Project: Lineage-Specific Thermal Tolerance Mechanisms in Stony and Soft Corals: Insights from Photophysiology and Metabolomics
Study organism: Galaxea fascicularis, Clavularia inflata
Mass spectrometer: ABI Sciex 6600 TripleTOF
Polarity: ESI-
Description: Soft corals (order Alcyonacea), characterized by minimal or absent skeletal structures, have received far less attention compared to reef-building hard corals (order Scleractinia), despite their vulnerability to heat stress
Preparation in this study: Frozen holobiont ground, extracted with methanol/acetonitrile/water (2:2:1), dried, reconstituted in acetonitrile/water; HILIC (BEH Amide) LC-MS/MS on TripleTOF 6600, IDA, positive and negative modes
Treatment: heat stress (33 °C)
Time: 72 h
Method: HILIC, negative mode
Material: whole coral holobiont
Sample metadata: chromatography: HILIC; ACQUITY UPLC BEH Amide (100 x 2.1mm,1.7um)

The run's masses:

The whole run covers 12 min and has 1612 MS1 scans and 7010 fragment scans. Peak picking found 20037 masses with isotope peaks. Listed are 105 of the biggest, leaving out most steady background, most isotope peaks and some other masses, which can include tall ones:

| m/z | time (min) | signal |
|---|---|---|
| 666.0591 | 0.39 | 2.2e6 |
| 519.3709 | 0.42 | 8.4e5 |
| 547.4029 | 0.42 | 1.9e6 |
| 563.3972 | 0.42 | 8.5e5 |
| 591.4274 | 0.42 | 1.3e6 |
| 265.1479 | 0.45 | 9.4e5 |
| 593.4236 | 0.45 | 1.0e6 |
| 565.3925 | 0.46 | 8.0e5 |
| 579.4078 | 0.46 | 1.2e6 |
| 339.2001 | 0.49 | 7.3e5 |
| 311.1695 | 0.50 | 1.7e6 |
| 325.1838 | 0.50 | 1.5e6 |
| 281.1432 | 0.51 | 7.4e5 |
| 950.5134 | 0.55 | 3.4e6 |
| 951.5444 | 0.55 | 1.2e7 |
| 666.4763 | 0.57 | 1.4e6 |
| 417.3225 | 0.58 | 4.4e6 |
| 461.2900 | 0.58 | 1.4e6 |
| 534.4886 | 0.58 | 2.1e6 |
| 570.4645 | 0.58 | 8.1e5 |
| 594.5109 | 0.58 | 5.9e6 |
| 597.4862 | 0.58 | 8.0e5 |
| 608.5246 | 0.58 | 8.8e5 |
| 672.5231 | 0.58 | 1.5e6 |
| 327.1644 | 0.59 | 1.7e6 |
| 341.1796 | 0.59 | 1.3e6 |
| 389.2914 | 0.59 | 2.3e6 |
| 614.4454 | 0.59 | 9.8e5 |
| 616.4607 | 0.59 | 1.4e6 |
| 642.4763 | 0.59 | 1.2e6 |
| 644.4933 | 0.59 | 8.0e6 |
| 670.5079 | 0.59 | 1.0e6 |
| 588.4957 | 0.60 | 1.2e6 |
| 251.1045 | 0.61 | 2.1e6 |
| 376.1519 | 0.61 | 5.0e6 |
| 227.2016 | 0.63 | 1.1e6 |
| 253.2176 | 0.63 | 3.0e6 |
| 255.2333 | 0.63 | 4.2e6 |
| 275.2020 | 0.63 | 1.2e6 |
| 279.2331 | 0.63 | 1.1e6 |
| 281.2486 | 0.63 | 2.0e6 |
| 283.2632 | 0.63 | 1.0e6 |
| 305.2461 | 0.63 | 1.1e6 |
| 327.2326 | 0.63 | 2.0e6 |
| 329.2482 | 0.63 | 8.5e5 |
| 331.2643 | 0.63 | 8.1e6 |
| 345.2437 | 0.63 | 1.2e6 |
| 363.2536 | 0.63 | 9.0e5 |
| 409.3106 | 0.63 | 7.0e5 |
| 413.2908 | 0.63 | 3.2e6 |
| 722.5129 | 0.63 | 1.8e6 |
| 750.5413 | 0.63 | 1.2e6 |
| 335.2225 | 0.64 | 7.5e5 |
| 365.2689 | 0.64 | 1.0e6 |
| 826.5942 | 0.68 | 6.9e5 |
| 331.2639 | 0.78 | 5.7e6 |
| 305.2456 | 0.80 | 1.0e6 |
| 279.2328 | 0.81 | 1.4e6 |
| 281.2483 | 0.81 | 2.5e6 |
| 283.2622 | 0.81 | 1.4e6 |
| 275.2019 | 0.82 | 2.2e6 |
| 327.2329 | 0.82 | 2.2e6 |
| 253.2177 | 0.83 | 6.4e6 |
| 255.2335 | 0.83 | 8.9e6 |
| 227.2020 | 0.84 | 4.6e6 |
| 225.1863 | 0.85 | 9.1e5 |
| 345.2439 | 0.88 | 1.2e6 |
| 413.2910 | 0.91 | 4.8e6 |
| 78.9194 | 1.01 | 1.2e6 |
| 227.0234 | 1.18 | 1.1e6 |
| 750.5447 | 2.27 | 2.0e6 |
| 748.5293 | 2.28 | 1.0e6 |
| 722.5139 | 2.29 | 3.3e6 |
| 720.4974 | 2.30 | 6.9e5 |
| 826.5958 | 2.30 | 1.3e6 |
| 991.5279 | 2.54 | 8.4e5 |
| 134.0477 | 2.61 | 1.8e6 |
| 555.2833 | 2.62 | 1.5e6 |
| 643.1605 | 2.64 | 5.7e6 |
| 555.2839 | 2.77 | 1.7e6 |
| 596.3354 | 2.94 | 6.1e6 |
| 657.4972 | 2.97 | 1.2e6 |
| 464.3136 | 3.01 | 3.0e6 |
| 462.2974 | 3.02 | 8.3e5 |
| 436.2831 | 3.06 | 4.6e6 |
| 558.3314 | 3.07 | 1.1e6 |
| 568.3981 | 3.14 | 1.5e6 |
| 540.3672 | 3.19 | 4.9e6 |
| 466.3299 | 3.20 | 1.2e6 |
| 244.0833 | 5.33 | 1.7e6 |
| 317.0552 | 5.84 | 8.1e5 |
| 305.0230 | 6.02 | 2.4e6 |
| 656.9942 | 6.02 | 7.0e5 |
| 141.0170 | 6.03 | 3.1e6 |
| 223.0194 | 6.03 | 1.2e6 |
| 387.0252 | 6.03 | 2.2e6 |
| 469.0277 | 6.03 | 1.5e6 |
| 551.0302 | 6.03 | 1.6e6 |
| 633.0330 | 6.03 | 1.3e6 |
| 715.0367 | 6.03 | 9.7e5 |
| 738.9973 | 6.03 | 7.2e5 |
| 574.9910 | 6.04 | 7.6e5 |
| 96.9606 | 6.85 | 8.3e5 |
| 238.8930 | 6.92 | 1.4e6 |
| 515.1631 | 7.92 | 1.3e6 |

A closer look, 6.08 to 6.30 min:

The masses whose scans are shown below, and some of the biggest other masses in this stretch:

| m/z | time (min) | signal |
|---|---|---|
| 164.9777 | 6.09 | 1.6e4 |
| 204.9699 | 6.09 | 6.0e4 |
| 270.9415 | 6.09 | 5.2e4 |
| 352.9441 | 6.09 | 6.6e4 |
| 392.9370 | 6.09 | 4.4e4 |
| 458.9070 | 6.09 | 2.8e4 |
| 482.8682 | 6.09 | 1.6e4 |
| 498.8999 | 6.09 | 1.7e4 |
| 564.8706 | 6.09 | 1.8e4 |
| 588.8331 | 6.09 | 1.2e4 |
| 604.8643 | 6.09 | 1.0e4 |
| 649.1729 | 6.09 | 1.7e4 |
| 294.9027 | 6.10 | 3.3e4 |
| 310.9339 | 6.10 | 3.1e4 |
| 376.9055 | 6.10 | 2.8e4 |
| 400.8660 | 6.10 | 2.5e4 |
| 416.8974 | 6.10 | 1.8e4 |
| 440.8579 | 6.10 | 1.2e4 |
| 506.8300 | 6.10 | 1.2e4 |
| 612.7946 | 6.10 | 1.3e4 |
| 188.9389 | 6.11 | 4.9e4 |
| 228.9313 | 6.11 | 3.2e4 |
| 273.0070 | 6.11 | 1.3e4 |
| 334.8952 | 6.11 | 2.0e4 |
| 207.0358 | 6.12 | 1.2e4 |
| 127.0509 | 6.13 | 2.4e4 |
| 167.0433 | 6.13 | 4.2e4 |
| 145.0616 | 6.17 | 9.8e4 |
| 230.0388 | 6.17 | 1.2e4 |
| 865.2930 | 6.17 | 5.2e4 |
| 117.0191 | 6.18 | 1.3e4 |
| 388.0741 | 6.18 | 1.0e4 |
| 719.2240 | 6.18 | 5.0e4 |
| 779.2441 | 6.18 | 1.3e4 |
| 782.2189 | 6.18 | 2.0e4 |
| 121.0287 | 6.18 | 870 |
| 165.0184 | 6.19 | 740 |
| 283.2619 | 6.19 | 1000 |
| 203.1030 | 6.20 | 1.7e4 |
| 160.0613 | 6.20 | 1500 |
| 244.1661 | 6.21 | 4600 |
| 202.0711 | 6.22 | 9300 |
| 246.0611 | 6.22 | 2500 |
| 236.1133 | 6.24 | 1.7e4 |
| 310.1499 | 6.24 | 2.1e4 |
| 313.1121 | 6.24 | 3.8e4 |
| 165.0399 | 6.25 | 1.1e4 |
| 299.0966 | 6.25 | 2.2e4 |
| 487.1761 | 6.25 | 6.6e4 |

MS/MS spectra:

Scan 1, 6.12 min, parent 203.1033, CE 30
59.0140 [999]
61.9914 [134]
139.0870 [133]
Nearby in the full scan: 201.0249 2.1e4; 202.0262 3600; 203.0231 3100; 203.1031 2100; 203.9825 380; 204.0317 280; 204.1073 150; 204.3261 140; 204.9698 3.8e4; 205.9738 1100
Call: Ion formula probably C8H15N2O4-. The spectrum may be mixed.
Peak formulas, by exact mass: 59.0140 C2H3O2- | 139.0870 C7H11N2O-
Possible structures for C8H16N2O4 [M-H]- (probability): N(6)-acetyl-N(6)-hydroxy-lysine, CC(=O)N(O)CCCCC(N)C(=O)O (0.25) | other (0.75)

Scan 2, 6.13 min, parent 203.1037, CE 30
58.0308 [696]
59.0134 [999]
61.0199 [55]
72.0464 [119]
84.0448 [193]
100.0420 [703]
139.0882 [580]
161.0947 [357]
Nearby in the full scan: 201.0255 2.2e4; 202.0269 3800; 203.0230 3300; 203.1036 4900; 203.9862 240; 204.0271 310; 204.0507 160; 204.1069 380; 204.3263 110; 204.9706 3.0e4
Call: C8H15N2O4-; most likely C8H16N2O4 as [M-H]-. No structure assigned.
Peak formulas, by exact mass: 58.0308 C2H4NO- | 59.0134 C2H3O2- | 72.0464 C3H6NO- | 84.0448 C4H6NO- | 139.0882 C7H11N2O-

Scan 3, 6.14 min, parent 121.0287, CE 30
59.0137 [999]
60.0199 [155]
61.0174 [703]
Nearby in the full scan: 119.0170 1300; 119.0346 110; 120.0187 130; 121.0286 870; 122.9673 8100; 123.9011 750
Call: C7H5O2-; most likely C7H6O2 as [M-H]-. No structure assigned.

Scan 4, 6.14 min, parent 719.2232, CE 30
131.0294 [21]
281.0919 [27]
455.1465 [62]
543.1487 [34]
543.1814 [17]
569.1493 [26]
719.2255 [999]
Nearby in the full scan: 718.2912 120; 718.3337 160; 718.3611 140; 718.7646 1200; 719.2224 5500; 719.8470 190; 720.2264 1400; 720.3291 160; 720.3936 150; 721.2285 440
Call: Ion formula probably C27H43O22-. This scan alone may not settle the call.

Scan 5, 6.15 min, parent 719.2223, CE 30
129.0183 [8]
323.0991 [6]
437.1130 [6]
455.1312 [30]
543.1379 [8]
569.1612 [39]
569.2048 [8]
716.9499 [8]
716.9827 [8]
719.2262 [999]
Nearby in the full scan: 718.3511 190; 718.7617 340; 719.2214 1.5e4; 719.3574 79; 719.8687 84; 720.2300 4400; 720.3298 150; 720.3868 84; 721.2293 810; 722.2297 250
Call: Ion formula probably C27H43O22-. This scan alone may not settle the call.

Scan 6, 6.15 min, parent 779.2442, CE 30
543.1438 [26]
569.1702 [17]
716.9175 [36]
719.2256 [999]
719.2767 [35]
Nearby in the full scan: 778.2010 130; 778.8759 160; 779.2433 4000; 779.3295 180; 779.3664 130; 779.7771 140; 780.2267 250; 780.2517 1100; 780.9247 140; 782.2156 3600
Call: Comes out with scan 4, and together they fit one molecule, C27H44O22, as [M-H]- there and [M+CH3COO]- here. The ion is then C29H47O24-.
Peak formulas, by exact mass: 719.2256 C27H43O22-

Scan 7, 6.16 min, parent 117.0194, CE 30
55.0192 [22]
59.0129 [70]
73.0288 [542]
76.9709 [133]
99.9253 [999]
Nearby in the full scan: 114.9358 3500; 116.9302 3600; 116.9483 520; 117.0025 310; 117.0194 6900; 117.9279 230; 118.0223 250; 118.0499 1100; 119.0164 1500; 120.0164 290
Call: Likely Succinic acid, O=C(O)CCC(=O)O (C4H6O4, [M-H]-). Much of the strong signal is not assigned to this ion.

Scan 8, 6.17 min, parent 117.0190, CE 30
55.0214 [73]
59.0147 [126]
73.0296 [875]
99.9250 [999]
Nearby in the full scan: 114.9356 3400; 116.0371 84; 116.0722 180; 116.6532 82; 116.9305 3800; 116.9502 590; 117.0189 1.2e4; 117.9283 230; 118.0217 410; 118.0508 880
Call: [M-H]- of C4H6O4; best candidate, uncertain: Succinic acid, O=C(O)CCC(=O)O.
Peak formulas, by exact mass: 59.0147 C2H3O2- | 73.0296 C3H5O2-
Possible structures for C4H6O4 [M-H]- (probability): Succinic acid, O=C(O)CCC(=O)O (0.62) | other (0.38)

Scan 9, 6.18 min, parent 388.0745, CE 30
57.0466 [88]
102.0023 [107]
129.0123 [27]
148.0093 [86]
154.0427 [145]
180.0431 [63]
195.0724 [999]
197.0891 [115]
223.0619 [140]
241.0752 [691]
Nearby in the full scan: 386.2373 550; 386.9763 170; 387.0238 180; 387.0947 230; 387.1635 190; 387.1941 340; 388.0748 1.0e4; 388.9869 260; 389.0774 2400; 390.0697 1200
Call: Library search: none. Formula candidates: C13H18N5O5S2- 0.36. Fragments with one fitting formula: 57.0466 C2H5N2-.

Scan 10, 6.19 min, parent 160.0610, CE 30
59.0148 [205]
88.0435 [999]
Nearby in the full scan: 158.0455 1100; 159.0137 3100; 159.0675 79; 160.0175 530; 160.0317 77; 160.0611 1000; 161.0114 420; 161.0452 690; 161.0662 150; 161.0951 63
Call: C6H10NO4-; most likely C6H11NO4 as [M-H]-. No structure assigned. Much of the strong signal is not assigned to this ion.

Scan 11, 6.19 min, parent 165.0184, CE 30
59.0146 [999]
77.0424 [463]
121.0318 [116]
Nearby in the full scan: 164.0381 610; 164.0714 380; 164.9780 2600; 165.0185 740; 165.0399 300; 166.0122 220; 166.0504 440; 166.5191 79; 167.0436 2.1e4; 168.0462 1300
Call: Composition C8H5O4-; not identified further. This scan alone may not settle the call. The spectrum may be mixed.

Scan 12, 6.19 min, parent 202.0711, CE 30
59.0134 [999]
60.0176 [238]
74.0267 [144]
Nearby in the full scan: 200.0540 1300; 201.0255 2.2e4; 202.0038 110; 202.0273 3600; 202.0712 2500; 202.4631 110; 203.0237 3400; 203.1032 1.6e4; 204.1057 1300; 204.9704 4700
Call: C8H12NO5-; most likely C8H13NO5 as [M-H]-. No structure assigned. This scan alone may not settle the call. The spectrum may be mixed.
Peak formulas, by exact mass: 59.0134 C2H3O2-

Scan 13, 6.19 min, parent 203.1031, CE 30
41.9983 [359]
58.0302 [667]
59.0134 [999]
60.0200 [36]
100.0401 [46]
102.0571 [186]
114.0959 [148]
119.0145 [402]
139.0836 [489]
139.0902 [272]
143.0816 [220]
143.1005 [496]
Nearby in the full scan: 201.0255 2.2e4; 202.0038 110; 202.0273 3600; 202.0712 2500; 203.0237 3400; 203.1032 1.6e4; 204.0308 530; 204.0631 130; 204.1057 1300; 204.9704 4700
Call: Composition C8H15N2O4-; not identified further.
Peak formulas, by exact mass: 41.9983 CNO- | 58.0302 C2H4NO- | 59.0134 C2H3O2- | 100.0401 C4H6NO2- | 102.0571 C4H8NO2- | 143.0816 C6H11N2O2-

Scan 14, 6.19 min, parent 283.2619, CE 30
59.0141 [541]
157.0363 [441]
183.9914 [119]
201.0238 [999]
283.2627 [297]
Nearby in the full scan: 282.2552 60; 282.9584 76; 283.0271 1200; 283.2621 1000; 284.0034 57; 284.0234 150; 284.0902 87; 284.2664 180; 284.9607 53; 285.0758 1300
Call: Composition C18H35O2-; not identified further. This scan alone may not settle the call. Much of the strong signal is not assigned to this ion. The spectrum may be mixed.

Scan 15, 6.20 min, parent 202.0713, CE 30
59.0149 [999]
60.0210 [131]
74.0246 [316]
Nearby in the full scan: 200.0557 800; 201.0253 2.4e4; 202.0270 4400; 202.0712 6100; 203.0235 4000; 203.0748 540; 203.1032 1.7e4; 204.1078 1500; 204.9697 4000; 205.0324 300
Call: C8H12NO5-; most likely C8H13NO5 as [M-H]-. No structure assigned. This scan alone may not settle the call.
Peak formulas, by exact mass: 59.0149 C2H3O2- | 74.0246 C2H4NO2-

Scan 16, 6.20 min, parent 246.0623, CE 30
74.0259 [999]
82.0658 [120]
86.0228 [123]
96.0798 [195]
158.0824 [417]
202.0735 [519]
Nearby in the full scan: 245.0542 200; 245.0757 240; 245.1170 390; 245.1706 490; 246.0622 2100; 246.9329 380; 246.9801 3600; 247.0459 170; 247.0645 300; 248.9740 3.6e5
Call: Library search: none. Formula: undetermined. Neutral losses: CO2 to 202.0735. Fragments with one fitting formula: 82.0658 C5H8N-.

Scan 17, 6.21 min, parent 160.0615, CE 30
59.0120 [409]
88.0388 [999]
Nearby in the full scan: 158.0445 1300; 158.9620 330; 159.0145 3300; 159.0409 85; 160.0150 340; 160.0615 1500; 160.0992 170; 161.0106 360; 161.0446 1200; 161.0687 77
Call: Composition C6H10NO4-; not identified further. This scan alone may not settle the call. Much of the strong signal is not assigned to this ion.

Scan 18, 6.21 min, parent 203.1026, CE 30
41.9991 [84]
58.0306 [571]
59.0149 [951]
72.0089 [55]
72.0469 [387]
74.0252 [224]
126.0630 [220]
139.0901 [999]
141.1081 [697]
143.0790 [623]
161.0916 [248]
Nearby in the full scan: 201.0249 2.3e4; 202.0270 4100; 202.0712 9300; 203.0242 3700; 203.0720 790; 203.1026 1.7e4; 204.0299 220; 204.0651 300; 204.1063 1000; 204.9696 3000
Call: Ion formula probably C8H15N2O4-. This scan alone may not settle the call. Much of the strong signal is not assigned to this ion.

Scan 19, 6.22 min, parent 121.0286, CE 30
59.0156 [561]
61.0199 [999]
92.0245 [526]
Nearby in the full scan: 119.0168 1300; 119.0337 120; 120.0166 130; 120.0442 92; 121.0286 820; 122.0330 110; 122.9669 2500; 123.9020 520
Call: Ion formula probably C7H5O2-. Much of the strong signal is not assigned to this ion.

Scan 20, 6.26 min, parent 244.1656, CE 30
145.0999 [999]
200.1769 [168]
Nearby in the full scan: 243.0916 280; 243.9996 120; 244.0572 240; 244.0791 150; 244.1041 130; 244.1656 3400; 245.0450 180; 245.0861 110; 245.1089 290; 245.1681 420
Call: Composition C11H22N3O3-; not identified further. This scan alone may not settle the call. Much of the strong signal is not assigned to this ion.

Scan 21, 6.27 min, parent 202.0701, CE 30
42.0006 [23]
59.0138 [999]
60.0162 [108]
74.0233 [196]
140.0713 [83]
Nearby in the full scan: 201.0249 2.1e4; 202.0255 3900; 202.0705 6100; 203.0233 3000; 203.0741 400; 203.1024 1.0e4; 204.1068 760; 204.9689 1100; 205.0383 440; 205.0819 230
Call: C8H12NO5-; most likely C8H13NO5 as [M-H]-. No structure assigned. This scan alone may not settle the call.
Peak formulas, by exact mass: 59.0138 C2H3O2- | 140.0713 C7H10NO2-

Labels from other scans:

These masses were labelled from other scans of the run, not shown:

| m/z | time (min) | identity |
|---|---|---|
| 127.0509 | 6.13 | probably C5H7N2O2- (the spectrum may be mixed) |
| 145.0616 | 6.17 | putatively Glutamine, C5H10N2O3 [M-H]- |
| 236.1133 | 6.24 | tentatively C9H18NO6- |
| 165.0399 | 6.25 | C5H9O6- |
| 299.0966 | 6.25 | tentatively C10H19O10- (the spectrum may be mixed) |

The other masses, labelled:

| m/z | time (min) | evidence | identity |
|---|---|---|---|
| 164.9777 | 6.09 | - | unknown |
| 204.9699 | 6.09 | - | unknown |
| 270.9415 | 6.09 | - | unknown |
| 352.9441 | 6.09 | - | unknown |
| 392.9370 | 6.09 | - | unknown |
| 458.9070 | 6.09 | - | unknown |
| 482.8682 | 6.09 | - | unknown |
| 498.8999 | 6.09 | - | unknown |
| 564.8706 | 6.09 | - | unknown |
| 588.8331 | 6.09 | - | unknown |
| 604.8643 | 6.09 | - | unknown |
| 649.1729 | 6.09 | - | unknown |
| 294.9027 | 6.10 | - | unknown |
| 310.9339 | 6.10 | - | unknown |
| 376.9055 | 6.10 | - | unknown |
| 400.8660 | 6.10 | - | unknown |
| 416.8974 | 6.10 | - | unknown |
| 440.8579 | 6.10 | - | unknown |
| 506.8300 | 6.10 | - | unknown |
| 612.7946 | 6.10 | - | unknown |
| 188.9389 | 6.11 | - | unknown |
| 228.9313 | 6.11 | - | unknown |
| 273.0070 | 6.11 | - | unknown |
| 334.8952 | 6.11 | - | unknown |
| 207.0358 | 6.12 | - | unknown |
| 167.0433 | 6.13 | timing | probably [M+Na-2H]- of the molecule that gives 145.0616 (putatively Glutamine) |
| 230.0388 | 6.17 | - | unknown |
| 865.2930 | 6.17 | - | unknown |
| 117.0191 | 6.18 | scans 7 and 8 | likely Succinic acid, C4H6O4 [M-H]- (the spectrum may be mixed) |
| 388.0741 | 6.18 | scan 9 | unknown |
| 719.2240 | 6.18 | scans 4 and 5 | tentatively C27H43O22-, which with 779.2441 and 782.2189 fits [M-H]- of C27H44O22 |
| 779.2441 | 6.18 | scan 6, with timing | probably [M+CH3COO]- of the molecule that gives 719.2240 (tentatively C27H44O22) |
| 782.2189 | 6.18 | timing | probably [M+NO3]- of the molecule that gives 719.2240 (tentatively C27H44O22) |
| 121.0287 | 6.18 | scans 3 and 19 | probably C7H6O2 [M-H]- |
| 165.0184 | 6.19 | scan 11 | probably C8H5O4- (the spectrum may be mixed) |
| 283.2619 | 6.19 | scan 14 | probably C18H35O2- (the spectrum may be mixed) |
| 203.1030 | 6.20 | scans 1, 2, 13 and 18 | probably C8H16N2O4 [M-H]- |
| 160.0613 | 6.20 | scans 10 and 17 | probably C6H11NO4 [M-H]- (the spectrum may be mixed) |
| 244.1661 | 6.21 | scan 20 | probably C11H22N3O3- (the spectrum may be mixed) |
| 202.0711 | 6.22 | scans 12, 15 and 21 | probably C8H13NO5 [M-H]- (the spectrum may be mixed) |
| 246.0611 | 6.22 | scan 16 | unknown |
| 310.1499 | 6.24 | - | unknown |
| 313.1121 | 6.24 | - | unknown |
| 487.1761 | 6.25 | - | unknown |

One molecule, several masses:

- At 6.17 min, 2 masses probably come from one molecule, putatively Glutamine (C5H10N2O3): 145.0616 [M-H]- and 167.0433 [M+Na-2H]-.
- At 6.18 min, 3 masses probably come from one molecule, C27H44O22: 719.2240 [M-H]-, 779.2441 [M+CH3COO]- and 782.2189 [M+NO3]-.